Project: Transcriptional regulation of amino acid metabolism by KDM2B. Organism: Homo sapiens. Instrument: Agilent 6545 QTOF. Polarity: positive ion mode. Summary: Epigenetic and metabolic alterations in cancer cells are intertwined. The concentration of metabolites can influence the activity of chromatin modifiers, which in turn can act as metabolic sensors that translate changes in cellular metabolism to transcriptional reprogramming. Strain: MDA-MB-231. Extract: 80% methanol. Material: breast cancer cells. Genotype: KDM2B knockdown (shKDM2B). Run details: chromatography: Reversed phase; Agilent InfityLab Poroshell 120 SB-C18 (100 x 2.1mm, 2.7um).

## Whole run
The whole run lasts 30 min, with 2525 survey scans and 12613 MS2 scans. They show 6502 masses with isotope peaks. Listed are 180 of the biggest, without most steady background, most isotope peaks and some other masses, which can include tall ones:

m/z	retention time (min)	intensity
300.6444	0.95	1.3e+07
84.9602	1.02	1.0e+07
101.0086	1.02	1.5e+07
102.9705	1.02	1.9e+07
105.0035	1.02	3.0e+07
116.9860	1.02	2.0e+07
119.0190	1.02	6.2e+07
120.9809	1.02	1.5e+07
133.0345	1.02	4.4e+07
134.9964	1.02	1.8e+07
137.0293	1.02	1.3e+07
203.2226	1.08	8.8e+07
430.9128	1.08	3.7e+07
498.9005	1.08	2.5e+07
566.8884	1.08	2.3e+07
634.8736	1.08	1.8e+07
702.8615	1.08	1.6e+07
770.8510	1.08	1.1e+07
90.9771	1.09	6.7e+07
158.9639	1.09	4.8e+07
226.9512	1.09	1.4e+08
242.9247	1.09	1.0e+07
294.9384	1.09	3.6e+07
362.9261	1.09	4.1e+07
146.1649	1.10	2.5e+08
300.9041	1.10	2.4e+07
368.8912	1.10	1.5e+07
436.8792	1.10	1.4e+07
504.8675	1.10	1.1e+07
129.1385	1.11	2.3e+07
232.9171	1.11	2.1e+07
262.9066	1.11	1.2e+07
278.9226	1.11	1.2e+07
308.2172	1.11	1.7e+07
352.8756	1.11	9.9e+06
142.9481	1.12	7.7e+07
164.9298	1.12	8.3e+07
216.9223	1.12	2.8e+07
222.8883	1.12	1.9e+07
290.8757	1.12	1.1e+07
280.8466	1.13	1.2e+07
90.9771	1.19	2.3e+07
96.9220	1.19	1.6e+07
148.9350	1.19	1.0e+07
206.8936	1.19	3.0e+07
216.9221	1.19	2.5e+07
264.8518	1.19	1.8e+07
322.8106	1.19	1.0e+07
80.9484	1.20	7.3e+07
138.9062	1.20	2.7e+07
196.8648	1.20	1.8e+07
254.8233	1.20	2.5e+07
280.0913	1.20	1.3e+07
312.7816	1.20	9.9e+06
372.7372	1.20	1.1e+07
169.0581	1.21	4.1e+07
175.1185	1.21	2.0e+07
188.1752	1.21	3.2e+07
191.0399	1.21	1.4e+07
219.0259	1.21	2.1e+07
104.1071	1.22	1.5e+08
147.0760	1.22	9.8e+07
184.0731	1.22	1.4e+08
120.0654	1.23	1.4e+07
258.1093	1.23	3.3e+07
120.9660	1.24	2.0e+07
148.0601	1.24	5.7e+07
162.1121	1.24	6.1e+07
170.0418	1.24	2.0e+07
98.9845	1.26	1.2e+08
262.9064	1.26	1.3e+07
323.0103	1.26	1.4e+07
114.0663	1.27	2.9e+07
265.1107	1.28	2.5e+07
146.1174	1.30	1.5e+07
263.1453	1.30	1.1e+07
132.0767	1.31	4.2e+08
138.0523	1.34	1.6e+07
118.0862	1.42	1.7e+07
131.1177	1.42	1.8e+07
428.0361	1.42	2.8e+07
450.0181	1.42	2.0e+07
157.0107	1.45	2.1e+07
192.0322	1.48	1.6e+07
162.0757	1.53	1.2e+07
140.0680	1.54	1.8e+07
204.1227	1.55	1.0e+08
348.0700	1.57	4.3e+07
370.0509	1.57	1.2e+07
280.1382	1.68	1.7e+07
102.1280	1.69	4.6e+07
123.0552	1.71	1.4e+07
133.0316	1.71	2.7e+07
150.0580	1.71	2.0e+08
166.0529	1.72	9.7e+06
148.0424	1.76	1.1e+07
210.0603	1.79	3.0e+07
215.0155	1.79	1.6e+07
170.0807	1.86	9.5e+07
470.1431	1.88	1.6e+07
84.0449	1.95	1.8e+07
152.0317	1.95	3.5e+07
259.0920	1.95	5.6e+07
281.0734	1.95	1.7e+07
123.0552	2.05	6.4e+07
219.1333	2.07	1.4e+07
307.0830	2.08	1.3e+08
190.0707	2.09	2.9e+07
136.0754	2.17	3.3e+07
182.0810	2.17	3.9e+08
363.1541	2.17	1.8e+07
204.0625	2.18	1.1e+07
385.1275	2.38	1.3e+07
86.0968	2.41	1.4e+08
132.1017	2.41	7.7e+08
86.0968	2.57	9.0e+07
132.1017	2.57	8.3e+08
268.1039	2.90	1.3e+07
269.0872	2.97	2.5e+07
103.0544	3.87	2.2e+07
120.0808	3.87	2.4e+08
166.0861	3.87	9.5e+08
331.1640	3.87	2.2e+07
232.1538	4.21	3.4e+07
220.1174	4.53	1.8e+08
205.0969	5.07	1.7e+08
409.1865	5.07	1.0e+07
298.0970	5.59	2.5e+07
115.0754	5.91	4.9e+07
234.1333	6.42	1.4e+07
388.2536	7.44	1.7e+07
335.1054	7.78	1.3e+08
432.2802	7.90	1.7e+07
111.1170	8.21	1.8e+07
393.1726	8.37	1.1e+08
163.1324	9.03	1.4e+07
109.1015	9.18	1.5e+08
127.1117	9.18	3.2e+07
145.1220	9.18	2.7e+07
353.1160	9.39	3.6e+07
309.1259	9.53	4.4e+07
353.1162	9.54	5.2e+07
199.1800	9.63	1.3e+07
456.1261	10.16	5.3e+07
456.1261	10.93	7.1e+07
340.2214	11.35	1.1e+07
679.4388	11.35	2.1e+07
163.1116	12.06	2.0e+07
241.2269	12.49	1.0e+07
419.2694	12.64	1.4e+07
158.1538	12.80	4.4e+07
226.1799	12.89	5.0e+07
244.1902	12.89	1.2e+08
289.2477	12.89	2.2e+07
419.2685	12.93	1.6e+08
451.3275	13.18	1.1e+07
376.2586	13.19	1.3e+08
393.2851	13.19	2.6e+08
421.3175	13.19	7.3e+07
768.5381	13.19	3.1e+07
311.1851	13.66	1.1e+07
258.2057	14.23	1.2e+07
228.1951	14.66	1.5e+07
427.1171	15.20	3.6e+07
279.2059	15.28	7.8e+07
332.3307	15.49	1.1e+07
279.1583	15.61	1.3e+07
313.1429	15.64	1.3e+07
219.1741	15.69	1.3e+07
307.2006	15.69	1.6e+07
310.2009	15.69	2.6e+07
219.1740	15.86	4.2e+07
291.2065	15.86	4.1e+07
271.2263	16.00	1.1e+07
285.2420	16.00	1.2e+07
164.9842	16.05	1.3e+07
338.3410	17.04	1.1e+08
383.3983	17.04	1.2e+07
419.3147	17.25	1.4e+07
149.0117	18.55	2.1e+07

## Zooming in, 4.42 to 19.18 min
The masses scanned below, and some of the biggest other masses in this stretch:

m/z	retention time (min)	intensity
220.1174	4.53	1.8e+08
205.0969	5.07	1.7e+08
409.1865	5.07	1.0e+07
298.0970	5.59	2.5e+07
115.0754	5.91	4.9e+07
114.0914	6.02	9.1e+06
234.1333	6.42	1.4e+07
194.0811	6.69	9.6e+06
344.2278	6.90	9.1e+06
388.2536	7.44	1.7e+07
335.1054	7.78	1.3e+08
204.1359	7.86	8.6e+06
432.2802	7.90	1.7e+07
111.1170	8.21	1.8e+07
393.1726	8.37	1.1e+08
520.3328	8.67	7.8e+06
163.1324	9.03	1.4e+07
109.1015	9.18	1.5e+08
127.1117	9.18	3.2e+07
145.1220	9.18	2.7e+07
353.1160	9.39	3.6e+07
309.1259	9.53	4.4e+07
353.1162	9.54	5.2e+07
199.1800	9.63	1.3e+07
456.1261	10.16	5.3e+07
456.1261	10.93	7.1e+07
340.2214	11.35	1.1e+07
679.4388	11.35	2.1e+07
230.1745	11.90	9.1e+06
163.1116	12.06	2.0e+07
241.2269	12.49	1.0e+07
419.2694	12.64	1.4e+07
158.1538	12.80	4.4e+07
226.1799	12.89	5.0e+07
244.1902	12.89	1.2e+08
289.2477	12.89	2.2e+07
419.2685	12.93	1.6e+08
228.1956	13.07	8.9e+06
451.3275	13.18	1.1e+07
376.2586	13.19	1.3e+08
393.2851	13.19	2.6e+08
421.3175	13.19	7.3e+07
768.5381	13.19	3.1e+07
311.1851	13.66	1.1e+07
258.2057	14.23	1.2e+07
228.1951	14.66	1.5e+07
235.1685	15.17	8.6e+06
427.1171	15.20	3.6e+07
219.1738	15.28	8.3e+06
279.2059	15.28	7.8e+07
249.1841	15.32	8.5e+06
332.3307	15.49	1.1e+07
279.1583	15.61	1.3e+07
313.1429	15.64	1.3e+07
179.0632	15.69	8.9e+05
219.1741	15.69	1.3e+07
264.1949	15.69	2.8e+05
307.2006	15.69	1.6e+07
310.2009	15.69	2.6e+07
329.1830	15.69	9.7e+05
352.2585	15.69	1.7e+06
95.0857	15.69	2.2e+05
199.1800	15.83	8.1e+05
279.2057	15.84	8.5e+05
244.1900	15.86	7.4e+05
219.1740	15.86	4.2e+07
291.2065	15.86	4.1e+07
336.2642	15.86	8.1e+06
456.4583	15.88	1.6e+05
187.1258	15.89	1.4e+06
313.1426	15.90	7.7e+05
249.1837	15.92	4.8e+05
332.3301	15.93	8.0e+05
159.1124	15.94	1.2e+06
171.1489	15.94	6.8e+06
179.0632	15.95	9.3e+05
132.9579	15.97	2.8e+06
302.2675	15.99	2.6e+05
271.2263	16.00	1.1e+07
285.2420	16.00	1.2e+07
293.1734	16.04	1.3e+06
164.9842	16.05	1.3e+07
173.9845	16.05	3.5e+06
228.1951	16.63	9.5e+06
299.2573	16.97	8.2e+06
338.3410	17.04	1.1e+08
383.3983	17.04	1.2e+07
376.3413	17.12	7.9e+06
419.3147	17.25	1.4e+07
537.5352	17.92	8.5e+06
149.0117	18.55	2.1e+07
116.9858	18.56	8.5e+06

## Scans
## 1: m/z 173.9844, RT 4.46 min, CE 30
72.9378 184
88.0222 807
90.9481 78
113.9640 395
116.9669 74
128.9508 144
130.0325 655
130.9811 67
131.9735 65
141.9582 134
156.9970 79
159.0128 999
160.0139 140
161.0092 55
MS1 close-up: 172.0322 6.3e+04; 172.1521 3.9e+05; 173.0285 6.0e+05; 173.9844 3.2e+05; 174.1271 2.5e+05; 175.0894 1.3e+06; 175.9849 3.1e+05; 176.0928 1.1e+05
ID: Reads as inorganic or metal-containing ion. (p = 0.80)

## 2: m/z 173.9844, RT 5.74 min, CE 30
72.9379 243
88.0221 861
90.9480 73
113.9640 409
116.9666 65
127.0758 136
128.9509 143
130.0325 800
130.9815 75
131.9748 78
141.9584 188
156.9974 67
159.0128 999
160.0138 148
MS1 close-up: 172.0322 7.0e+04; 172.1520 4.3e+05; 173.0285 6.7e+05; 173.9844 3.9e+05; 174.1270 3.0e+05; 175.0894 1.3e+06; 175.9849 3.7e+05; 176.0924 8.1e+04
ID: Reads as inorganic or metal-containing ion. (p = 0.80)

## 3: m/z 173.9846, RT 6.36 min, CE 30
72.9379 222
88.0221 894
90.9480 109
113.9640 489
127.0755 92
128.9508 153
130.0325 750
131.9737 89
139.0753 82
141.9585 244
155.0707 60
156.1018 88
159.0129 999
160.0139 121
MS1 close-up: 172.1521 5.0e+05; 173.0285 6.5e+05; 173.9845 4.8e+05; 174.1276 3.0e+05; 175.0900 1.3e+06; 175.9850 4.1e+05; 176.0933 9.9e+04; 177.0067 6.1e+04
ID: Reads as inorganic or metal-containing ion. (p = 0.80)

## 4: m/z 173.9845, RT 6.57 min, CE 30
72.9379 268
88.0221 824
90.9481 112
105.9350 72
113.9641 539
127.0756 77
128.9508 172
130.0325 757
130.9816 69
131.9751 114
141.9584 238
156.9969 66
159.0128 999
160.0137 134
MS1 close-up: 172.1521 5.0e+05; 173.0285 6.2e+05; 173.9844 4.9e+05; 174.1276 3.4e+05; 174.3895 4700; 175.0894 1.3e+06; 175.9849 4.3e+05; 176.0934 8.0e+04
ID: Reads as inorganic or metal-containing ion. (p = 0.80)

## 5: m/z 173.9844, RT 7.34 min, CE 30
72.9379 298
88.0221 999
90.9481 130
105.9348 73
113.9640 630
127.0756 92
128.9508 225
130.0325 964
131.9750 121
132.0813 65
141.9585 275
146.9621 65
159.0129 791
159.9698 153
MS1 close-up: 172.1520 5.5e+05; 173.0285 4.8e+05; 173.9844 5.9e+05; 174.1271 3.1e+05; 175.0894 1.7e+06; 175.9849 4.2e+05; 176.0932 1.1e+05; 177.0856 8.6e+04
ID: Reads as inorganic or metal-containing ion. (p = 0.80)

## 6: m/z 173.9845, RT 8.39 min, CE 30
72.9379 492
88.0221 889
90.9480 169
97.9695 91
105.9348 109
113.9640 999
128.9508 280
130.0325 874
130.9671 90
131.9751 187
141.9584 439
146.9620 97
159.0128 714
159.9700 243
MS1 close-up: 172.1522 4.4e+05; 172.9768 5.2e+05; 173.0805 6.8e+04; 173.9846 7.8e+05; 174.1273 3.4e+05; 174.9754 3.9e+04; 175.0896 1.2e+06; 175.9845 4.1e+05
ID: Reads as inorganic or metal-containing ion. (p = 0.80)

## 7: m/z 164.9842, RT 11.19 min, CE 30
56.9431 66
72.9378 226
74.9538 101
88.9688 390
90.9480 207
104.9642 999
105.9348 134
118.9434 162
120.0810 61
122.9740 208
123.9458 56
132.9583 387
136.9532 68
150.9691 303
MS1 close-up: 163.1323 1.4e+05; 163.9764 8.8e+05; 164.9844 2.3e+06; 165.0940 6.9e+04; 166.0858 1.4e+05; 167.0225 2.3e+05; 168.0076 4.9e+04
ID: Reads as inorganic or metal-containing ion. (p = 0.80)

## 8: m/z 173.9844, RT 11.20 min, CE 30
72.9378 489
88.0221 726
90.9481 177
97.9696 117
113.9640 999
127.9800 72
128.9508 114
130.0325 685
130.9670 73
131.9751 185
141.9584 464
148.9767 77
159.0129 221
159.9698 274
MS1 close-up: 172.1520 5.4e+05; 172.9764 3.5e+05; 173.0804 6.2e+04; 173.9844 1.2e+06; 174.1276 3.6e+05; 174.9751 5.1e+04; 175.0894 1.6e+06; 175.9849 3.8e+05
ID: Reads as inorganic or metal-containing ion. (p = 0.80)

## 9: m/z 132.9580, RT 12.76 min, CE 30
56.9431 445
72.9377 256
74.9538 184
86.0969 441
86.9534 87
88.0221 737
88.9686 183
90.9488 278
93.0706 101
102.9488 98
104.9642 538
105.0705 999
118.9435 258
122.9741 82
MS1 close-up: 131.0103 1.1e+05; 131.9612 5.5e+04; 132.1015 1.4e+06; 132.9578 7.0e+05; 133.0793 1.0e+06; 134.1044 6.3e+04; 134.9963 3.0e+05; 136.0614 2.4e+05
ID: Reads as inorganic or metal-containing ion. A better scan would help confirm this. (p = 0.78) The spectrum may be mixed.

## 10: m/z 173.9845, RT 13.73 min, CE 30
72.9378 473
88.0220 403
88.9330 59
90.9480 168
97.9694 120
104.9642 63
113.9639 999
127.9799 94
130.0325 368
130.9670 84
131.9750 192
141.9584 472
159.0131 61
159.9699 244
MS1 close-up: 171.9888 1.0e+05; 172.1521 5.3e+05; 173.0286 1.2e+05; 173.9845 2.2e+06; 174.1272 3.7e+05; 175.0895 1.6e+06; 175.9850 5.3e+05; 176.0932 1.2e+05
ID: Reads as inorganic or metal-containing ion. (p = 0.80)

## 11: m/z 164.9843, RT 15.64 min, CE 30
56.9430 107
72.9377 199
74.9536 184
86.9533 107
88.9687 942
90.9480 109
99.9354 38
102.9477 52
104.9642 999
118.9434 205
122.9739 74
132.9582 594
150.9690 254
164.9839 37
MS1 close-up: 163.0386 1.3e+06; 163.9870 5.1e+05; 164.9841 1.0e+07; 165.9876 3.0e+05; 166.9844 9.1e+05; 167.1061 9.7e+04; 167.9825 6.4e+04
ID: Reads as inorganic or metal-containing ion. (p = 0.80)

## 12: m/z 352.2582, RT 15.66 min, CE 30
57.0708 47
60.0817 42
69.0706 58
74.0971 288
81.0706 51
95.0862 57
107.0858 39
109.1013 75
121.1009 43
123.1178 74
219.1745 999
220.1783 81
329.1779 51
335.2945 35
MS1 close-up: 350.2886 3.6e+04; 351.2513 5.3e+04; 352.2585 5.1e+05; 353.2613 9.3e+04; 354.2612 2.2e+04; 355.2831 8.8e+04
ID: Formula candidates: C19H34N3O3+, score 0.72. Top candidate: [M+H]+ of C19H33N3O3. If C19H34N3O3+: fragment formulas: 219.1745 C15H23O+, 123.1178 C9H15+, 121.1009 C9H13+, 109.1013 C8H13+, 95.0862 C7H11+, 81.0706 C6H9+, 74.0971 C4H12N+, 69.0706 C5H9+, 60.0817 C3H10N+, 57.0708 C4H9+.

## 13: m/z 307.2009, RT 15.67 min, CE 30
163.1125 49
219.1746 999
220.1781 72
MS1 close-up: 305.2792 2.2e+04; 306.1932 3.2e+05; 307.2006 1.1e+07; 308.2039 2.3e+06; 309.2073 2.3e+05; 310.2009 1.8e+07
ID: Likely formula C17H26N2O3 ([M+H]+, ion C17H27N2O3+). This ion alone may not settle the call. (p = 0.73).
Annotated peaks:
- m/z 163.1125 C11H15O+
- m/z 219.1746 C15H23O+ loss of C2H4N2O2

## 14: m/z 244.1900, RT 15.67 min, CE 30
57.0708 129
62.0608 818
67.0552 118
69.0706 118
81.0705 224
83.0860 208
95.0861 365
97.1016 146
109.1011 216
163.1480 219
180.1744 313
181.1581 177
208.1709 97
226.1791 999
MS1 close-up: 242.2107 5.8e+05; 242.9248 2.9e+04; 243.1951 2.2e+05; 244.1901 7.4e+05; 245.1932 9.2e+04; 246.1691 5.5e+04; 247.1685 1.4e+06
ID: Likely formula C13H25NO3 ([M+H]+, ion C13H26NO3+). (p = 0.93). Class: Fatty Acyls.
Structure candidates for C13H25NO3 [M+H]+, most likely first:
- 13-amino-13-oxotridecanoic acid, NC(=O)CCCCCCCCCCCC(=O)O (in silico) 21%
- not listed 79%
Annotated peaks:
- m/z 57.0708 C4H9+
- m/z 62.0608 C2H8NO+
- m/z 67.0552 C5H7+
- m/z 69.0706 C5H9+
- m/z 81.0705 C6H9+
- m/z 83.0860 C6H11+
- m/z 95.0861 C7H11+
- m/z 97.1016 C7H13+
- m/z 109.1011 C8H13+
- m/z 163.1480 C12H19+
- m/z 180.1744 C12H22N+ loss of CH2O2 + H2O
- m/z 208.1709 C13H22NO+ loss of 2 H2O

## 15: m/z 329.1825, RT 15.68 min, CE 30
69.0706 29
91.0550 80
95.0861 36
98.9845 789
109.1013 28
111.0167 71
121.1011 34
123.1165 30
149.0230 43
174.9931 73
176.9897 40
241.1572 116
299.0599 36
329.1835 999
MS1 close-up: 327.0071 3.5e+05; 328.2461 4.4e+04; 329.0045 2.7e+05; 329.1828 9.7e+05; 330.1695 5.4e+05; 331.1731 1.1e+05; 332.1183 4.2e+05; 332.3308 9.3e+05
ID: Comes out with scan 13, and the two masses fit one molecule, C17H26N2O3, as [M+H]+ there and [M+Na]+ here. That would make the ion C17H26N2NaO3+.
Annotated peaks:
- m/z 91.0550 C7H7+
- m/z 95.0861 C7H11+
- m/z 111.0167 C2H4N2NaO2+
- m/z 121.1011 C9H13+
- m/z 149.0230 C8H5O3+
- m/z 241.1572 C15H22NaO+ loss of C2H4N2O2
- m/z 329.1835 precursor

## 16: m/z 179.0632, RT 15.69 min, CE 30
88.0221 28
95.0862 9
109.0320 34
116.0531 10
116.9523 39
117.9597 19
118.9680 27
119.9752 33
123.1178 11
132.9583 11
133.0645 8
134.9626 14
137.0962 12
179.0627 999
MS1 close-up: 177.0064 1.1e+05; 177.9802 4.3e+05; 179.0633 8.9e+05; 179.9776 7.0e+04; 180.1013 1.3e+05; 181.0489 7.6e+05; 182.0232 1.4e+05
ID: Not annotated.

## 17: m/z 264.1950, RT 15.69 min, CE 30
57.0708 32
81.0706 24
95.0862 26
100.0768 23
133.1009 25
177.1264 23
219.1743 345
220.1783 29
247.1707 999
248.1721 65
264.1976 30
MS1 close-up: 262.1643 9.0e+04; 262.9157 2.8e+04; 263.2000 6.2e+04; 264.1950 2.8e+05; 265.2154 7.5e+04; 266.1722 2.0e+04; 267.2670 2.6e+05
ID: Best ion formula, uncertain: C16H26NO2+. (p = 0.68).
Annotated peaks:
- m/z 219.1743 C15H23O+ loss of CH3NO
- m/z 247.1707 C16H23O2+ loss of NH3
- m/z 264.1976 precursor

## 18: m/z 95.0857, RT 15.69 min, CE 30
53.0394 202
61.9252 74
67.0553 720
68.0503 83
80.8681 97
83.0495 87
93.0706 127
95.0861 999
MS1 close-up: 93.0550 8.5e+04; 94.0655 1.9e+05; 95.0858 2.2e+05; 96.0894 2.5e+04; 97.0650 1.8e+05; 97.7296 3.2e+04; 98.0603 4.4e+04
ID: Losses from the precursor: C2H4 to 67.0553, C3H6 to 53.0394. Fragments with one fitting formula: 93.0706 C7H9+.

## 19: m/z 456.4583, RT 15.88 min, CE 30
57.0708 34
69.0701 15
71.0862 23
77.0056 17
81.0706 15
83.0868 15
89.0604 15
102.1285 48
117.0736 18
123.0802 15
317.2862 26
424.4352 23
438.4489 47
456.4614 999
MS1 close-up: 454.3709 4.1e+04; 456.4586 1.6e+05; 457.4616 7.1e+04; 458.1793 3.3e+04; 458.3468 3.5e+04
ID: Losses from the precursor: CH4O to 424.4352. Fragments with one fitting formula: 102.1285 C6H16N+, 89.0604 C4H9O2+, 81.0706 C6H9+, 71.0862 C5H11+, 69.0701 C5H9+.

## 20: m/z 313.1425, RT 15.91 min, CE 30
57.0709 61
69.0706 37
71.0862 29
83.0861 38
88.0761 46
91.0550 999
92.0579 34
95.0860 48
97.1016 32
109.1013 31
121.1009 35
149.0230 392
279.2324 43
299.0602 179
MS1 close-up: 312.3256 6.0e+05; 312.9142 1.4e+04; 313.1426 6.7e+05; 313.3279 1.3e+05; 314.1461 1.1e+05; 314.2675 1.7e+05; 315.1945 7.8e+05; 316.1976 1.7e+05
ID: Likely Benzyl butyl phthalate, CCCCOC(=O)c1ccccc1C(=O)OCc1ccccc1 or a close isomer (C19H20O4, [M+H]+). (p = 0.90). Class: Benzene and substituted derivatives.
Annotated peaks:
- m/z 57.0709 C4H9+
- m/z 91.0550 C7H7+
- m/z 95.0860 C7H11+
- m/z 149.0230 C8H5O3+

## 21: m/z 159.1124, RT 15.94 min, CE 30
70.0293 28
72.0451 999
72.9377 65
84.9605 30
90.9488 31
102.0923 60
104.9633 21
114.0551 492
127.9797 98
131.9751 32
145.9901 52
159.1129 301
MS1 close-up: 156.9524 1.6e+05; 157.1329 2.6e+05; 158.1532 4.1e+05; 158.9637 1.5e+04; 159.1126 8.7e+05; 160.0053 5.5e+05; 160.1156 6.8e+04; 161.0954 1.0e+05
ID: Tentatively N,N-dimethylmorpholine-4-carboxamide, CN(C)C(=O)N1CCOCC1 (C7H14N2O2, [M+H]+). (p = 0.55).
Structure candidates for C7H14N2O2 [M+H]+, most likely first:
- N,N-dimethylmorpholine-4-carboxamide, CN(C)C(=O)N1CCOCC1 55%
- not listed 45%
Annotated peaks:
- m/z 72.0451 C3H6NO+ loss of C4H9NO
- m/z 102.0923 C5H12NO+ loss of C2H3NO
- m/z 114.0551 C5H8NO2+ loss of C2H7N
- m/z 159.1129 precursor

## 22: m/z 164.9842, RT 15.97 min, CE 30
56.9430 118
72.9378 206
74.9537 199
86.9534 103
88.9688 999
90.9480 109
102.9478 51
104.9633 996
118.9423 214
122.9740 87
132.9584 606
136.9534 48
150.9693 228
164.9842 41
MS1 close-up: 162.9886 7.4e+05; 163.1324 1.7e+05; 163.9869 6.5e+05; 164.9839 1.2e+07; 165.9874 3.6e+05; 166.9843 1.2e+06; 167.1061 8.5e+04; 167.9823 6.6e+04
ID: Reads as inorganic or metal-containing ion. (p = 0.80)

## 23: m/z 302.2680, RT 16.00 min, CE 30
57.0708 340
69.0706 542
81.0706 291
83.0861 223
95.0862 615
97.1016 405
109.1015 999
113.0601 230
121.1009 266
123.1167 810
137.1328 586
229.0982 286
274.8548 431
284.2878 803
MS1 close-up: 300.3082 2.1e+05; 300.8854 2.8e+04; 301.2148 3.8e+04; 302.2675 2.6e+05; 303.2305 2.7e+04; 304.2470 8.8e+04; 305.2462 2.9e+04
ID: Likely formula C17H32O3 ([M+NH4]+, ion C17H36NO3+). (p = 0.87).
Annotated peaks:
- m/z 57.0708 C4H9+
- m/z 69.0706 C5H9+
- m/z 81.0706 C6H9+
- m/z 83.0861 C6H11+
- m/z 95.0862 C7H11+
- m/z 97.1016 C7H13+
- m/z 109.1015 C8H13+
- m/z 113.0601 C6H9O2+
- m/z 121.1009 C9H13+
- m/z 123.1167 C9H15+
- m/z 137.1328 C10H17+

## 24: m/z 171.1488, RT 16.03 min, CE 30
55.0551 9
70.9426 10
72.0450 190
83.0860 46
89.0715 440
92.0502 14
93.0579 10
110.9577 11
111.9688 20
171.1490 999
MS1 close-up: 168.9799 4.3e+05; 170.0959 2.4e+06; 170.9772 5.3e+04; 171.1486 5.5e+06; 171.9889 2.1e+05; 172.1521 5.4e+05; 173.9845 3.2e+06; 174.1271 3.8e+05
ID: Tentatively 3-Cyclohexyl-1,1-dimethylurea, CN(C)C(=O)NC1CCCCC1 (C9H18N2O, [M+H]+). (p = 0.66).
Structure candidates for C9H18N2O [M+H]+, most likely first:
- 3-Cyclohexyl-1,1-dimethylurea, CN(C)C(=O)NC1CCCCC1 66%
- not listed 34%
Annotated peaks:
- m/z 72.0450 C3H6NO+ loss of C6H13N
- m/z 83.0860 C6H11+ loss of C3H8N2O
- m/z 89.0715 C3H9N2O+ loss of C6H10
- m/z 171.1490 precursor

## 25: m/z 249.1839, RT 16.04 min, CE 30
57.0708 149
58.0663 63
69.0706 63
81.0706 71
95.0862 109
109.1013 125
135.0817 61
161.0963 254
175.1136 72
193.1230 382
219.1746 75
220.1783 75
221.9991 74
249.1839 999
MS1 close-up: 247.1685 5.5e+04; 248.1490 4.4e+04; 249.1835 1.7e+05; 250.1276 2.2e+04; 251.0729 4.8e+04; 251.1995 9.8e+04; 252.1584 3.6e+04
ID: Losses from the precursor: CH2O to 219.1746, C4H8 to 193.1230. Fragments with one fitting formula: 109.1013 C8H13+, 95.0862 C7H11+, 81.0706 C6H9+, 69.0706 C5H9+.

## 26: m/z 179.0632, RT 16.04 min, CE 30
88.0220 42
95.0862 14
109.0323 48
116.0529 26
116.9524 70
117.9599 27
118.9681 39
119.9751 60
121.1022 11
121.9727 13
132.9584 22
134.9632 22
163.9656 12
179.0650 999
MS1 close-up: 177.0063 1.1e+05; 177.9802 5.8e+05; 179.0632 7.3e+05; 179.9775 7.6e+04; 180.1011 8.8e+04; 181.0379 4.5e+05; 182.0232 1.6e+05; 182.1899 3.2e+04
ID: Unknown.

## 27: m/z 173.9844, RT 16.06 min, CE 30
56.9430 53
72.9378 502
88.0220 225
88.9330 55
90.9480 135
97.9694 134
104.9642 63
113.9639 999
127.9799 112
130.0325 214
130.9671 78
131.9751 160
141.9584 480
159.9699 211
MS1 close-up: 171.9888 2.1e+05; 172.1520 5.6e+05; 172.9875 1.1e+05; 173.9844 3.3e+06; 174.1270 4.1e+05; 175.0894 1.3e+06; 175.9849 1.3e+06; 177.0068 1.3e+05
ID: Reads as inorganic or metal-containing ion. (p = 0.80)

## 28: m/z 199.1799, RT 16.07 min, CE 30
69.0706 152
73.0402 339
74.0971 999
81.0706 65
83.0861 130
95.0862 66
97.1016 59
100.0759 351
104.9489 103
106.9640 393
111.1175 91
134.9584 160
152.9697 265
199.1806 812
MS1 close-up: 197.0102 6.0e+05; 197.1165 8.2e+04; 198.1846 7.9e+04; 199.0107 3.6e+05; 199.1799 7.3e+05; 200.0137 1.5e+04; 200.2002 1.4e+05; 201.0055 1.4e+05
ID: Likely formula C11H22N2O ([M+H]+, ion C11H23N2O+). (p = 0.90).
Structure candidates for C11H22N2O [M+H]+, most likely first:
- 3-cyclohexyl-1,1-diethylurea, CCN(CC)C(=O)NC1CCCCC1 10%
- not listed 90%
Annotated peaks:
- m/z 69.0706 C5H9+
- m/z 73.0402 C2H5N2O+
- m/z 74.0971 C4H12N+
- m/z 81.0706 C6H9+
- m/z 83.0861 C6H11+
- m/z 95.0862 C7H11+
- m/z 97.1016 C7H13+
- m/z 100.0759 C5H10NO+ loss of C6H13N
- m/z 111.1175 C8H15+ loss of C3H8N2O
- m/z 199.1806 precursor

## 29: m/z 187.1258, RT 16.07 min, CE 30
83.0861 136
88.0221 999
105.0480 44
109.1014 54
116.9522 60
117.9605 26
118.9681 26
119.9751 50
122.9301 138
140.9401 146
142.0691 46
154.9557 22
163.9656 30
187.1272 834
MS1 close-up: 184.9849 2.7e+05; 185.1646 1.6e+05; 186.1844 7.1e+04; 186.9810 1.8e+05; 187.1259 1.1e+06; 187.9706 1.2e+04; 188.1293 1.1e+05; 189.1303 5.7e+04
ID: Tentatively 3-cyclohexyl-1,1-dimethylthiourea, CN(C)C(=S)NC1CCCCC1 (C9H18N2S, [M+H]+). (p = 0.62).
Structure candidates for C9H18N2S [M+H]+, most likely first:
- 3-cyclohexyl-1,1-dimethylthiourea, CN(C)C(=S)NC1CCCCC1 62%
- not listed 38%
Annotated peaks:
- m/z 83.0861 C6H11+
- m/z 88.0221 C3H6NS+ loss of C6H13N
- m/z 105.0480 C3H9N2S+ loss of C6H10
- m/z 109.1014 C8H13+ loss of CH6N2S
- m/z 142.0691 C7H12NS+ loss of C2H7N
- m/z 187.1272 precursor

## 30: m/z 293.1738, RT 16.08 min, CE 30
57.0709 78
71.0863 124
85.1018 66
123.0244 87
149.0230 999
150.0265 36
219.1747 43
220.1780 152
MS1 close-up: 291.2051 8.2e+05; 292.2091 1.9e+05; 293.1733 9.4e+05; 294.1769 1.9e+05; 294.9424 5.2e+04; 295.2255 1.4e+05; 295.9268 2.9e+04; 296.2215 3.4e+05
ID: Likely formula C17H24O4 ([M+H]+, ion C17H25O4+). (p = 0.97). Class: Benzene and substituted derivatives.
Structure candidates for C17H24O4 [M+H]+, most likely first:
- monoisononyl phthalate, CC(C)CCCCCCOC(=O)c1ccccc1C(=O)O 18%
- 2-nonoxycarbonylbenzoic acid, CCCCCCCCCOC(=O)c1ccccc1C(=O)O 17%
- not listed 65%
Annotated peaks:
- m/z 57.0709 C4H9+
- m/z 71.0863 C5H11+
- m/z 85.1018 C6H13+
- m/z 149.0230 C8H5O3+
- m/z 219.1747 C15H23O+ loss of C2H2O3

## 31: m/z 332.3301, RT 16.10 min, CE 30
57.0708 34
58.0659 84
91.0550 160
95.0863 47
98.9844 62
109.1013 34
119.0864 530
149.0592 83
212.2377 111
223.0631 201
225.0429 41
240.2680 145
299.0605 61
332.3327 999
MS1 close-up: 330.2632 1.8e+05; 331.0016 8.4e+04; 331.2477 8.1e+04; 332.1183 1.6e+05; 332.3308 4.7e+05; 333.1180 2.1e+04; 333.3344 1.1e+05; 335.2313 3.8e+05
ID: Composition C23H42N+; not identified further. A better scan would help confirm this. (p = 0.96).
Annotated peaks:
- m/z 57.0708 C4H9+
- m/z 58.0659 C3H8N+
- m/z 91.0550 C7H7+
- m/z 95.0863 C7H11+
- m/z 109.1013 C8H13+
- m/z 119.0864 C9H11+
- m/z 212.2377 C14H30N+
- m/z 332.3327 precursor

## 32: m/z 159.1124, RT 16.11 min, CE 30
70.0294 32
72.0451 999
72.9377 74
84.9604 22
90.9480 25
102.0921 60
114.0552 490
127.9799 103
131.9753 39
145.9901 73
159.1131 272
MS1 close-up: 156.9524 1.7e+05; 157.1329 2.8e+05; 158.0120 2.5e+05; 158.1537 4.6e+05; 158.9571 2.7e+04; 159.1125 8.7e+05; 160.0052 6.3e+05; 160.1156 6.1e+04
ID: Tentatively N,N-dimethylmorpholine-4-carboxamide, CN(C)C(=O)N1CCOCC1 (C7H14N2O2, [M+H]+). (p = 0.55).
Structure candidates for C7H14N2O2 [M+H]+, most likely first:
- N,N-dimethylmorpholine-4-carboxamide, CN(C)C(=O)N1CCOCC1 55%
- not listed 45%
Annotated peaks:
- m/z 72.0451 C3H6NO+ loss of C4H9NO
- m/z 102.0921 C5H12NO+ loss of C2H3NO
- m/z 114.0552 C5H8NO2+ loss of C2H7N
- m/z 159.1131 precursor

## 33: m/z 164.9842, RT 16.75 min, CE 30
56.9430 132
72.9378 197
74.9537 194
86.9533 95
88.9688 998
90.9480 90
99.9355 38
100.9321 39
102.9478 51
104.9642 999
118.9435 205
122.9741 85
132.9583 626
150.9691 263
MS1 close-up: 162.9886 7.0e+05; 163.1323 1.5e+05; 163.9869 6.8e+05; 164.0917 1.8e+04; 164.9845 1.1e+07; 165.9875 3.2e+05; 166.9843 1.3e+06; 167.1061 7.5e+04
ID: Reads as inorganic or metal-containing ion. (p = 0.80)

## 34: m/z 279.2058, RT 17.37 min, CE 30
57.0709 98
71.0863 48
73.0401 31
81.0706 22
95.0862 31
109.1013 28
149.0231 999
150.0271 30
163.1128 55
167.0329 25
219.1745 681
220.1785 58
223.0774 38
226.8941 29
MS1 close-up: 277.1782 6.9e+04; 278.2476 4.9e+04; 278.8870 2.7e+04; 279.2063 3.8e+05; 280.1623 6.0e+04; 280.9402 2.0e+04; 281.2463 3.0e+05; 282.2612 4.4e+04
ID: Likely formula C16H26N2O2 ([M+H]+, ion C16H27N2O2+). Much of the strong signal is not assigned to this ion.

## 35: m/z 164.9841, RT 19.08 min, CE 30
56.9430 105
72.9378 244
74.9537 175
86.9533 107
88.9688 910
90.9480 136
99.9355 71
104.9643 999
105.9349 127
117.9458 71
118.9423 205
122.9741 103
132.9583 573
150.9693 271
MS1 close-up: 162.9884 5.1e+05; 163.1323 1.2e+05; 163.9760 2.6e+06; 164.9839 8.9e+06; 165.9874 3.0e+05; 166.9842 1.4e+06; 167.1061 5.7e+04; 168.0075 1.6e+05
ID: Reads as inorganic or metal-containing ion. (p = 0.80)

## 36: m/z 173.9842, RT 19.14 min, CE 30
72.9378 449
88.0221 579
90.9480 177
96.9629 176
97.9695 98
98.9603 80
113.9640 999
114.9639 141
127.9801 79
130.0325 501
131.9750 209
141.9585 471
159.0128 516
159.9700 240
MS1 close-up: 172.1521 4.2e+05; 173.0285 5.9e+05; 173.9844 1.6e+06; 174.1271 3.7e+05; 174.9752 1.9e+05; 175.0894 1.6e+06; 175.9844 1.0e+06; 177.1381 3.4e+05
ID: Reads as inorganic or metal-containing ion. (p = 0.80)

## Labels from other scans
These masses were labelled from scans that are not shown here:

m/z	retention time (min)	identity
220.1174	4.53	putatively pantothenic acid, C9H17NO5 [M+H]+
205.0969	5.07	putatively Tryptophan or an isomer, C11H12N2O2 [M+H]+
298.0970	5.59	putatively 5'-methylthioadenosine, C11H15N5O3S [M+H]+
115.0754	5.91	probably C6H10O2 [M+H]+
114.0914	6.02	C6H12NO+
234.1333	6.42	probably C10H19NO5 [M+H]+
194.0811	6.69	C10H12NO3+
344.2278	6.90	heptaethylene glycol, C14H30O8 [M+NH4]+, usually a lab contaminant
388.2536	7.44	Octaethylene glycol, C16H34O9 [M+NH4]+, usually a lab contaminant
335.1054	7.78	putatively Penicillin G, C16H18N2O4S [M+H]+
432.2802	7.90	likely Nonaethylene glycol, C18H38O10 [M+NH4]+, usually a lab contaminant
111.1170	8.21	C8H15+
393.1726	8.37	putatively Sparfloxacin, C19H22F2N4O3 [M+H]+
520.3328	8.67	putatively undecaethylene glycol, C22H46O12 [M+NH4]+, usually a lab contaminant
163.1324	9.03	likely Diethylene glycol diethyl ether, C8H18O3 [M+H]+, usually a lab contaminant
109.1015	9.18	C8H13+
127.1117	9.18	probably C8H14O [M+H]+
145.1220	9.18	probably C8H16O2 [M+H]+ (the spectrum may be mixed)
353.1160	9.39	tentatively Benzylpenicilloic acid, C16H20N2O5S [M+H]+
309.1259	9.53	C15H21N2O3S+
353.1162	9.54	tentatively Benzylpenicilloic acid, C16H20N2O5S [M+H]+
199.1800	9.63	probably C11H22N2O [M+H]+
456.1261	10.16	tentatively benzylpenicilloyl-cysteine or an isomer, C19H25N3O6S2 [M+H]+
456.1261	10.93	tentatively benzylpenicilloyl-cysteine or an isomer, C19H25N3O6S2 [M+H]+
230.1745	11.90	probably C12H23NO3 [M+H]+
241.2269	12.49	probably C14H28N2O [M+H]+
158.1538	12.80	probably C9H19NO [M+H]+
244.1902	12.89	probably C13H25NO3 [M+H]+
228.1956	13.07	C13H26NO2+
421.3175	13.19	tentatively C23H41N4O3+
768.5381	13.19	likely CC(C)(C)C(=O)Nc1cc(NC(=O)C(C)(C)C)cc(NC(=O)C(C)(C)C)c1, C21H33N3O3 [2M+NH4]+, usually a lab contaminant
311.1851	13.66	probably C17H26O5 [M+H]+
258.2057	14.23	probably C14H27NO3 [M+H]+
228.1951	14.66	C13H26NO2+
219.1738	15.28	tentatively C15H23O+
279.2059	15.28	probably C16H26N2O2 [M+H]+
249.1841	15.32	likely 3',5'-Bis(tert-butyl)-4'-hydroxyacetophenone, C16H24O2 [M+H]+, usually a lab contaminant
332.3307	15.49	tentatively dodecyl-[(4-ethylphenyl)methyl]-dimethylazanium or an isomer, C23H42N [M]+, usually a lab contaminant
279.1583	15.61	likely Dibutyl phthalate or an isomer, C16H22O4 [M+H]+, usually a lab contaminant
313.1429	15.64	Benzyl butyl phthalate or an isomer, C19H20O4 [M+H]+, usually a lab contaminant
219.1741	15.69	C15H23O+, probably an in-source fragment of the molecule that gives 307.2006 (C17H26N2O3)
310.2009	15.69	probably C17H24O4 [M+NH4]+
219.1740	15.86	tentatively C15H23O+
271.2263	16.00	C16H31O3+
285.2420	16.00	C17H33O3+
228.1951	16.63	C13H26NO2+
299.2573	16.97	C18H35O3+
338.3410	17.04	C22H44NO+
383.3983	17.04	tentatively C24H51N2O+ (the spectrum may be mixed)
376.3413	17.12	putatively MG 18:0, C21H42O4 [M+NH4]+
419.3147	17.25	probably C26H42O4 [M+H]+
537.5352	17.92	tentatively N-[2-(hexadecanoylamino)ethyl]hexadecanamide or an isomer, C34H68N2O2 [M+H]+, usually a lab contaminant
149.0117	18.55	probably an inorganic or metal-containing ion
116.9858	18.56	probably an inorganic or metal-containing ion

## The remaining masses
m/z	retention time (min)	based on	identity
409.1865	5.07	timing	probably [2M+H]+ of the molecule that gives 205.0969 (putatively Tryptophan or an isomer)
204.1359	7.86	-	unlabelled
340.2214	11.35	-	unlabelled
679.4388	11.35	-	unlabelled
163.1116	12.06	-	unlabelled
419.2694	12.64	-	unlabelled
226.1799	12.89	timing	probably [M+H-H2O]+ of the molecule that gives 244.1902 (C13H25NO3)
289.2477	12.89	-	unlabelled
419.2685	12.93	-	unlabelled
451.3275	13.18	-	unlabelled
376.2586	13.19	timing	probably [M+H]+ of the molecule that gives 768.5381 (C21H33N3O3), usually a lab contaminant
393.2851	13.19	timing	probably [M+NH4]+ of the molecule that gives 768.5381 (C21H33N3O3), usually a lab contaminant
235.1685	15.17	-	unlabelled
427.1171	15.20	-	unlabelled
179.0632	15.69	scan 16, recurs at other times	unlabelled (perhaps background, or a peak's tail)
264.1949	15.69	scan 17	tentatively C16H26NO2+
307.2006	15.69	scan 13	probably C17H26N2O3 [M+H]+
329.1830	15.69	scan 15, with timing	probably [M+Na]+ of the molecule that gives 307.2006 (C17H26N2O3)
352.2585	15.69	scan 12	unlabelled
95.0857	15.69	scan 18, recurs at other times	unlabelled (perhaps background, or a peak's tail)
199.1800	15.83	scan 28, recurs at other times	probably C11H22N2O [M+H]+ (perhaps background, or a peak's tail)
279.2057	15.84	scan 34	probably C16H26N2O2 [M+H]+ (the spectrum may be mixed)
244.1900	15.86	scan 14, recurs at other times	probably C13H25NO3 [M+H]+ (perhaps background, or a peak's tail)
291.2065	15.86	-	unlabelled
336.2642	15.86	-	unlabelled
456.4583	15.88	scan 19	unlabelled
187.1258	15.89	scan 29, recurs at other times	tentatively 3-cyclohexyl-1,1-dimethylthiourea, C9H18N2S [M+H]+ (perhaps background, or a peak's tail)
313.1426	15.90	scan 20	likely Benzyl butyl phthalate or an isomer, C19H20O4 [M+H]+, usually a lab contaminant
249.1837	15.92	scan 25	unlabelled
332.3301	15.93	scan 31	probably C23H42N+
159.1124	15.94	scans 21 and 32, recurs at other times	tentatively N,N-dimethylmorpholine-4-carboxamide, C7H14N2O2 [M+H]+ (perhaps background, or a peak's tail)
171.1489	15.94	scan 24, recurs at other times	tentatively 3-Cyclohexyl-1,1-dimethylurea, C9H18N2O [M+H]+ (perhaps background, or a peak's tail)
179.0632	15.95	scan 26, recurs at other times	unlabelled (perhaps background, or a peak's tail)
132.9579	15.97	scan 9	probably an inorganic or metal-containing ion
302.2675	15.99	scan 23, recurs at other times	probably C17H32O3 [M+NH4]+ (perhaps background, or a peak's tail)
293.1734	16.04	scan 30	probably C17H24O4 [M+H]+
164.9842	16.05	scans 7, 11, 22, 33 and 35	probably an inorganic or metal-containing ion
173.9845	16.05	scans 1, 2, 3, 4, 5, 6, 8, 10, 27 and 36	probably an inorganic or metal-containing ion

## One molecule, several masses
- At 5.07 min, 2 masses probably come from one molecule, putatively Tryptophan or an isomer (C11H12N2O2): 205.0969 [M+H]+ and 409.1865 [2M+H]+.
- At 12.89 min, 2 masses probably come from one molecule, C13H25NO3: 244.1902 [M+H]+ and 226.1799 [M+H-H2O]+.
- At 13.19 min, 3 masses probably come from one molecule, likely CC(C)(C)C(=O)Nc1cc(NC(=O)C(C)(C)C)cc(NC(=O)C(C)(C)C)c1 (C21H33N3O3), usually a lab contaminant: 768.5381 [2M+NH4]+, 376.2586 [M+H]+ and 393.2851 [M+NH4]+.
- At 15.69 min, 3 masses probably come from one molecule, C17H26N2O3: 307.2006 [M+H]+, 329.1830 [M+Na]+ and 219.1741 fragment.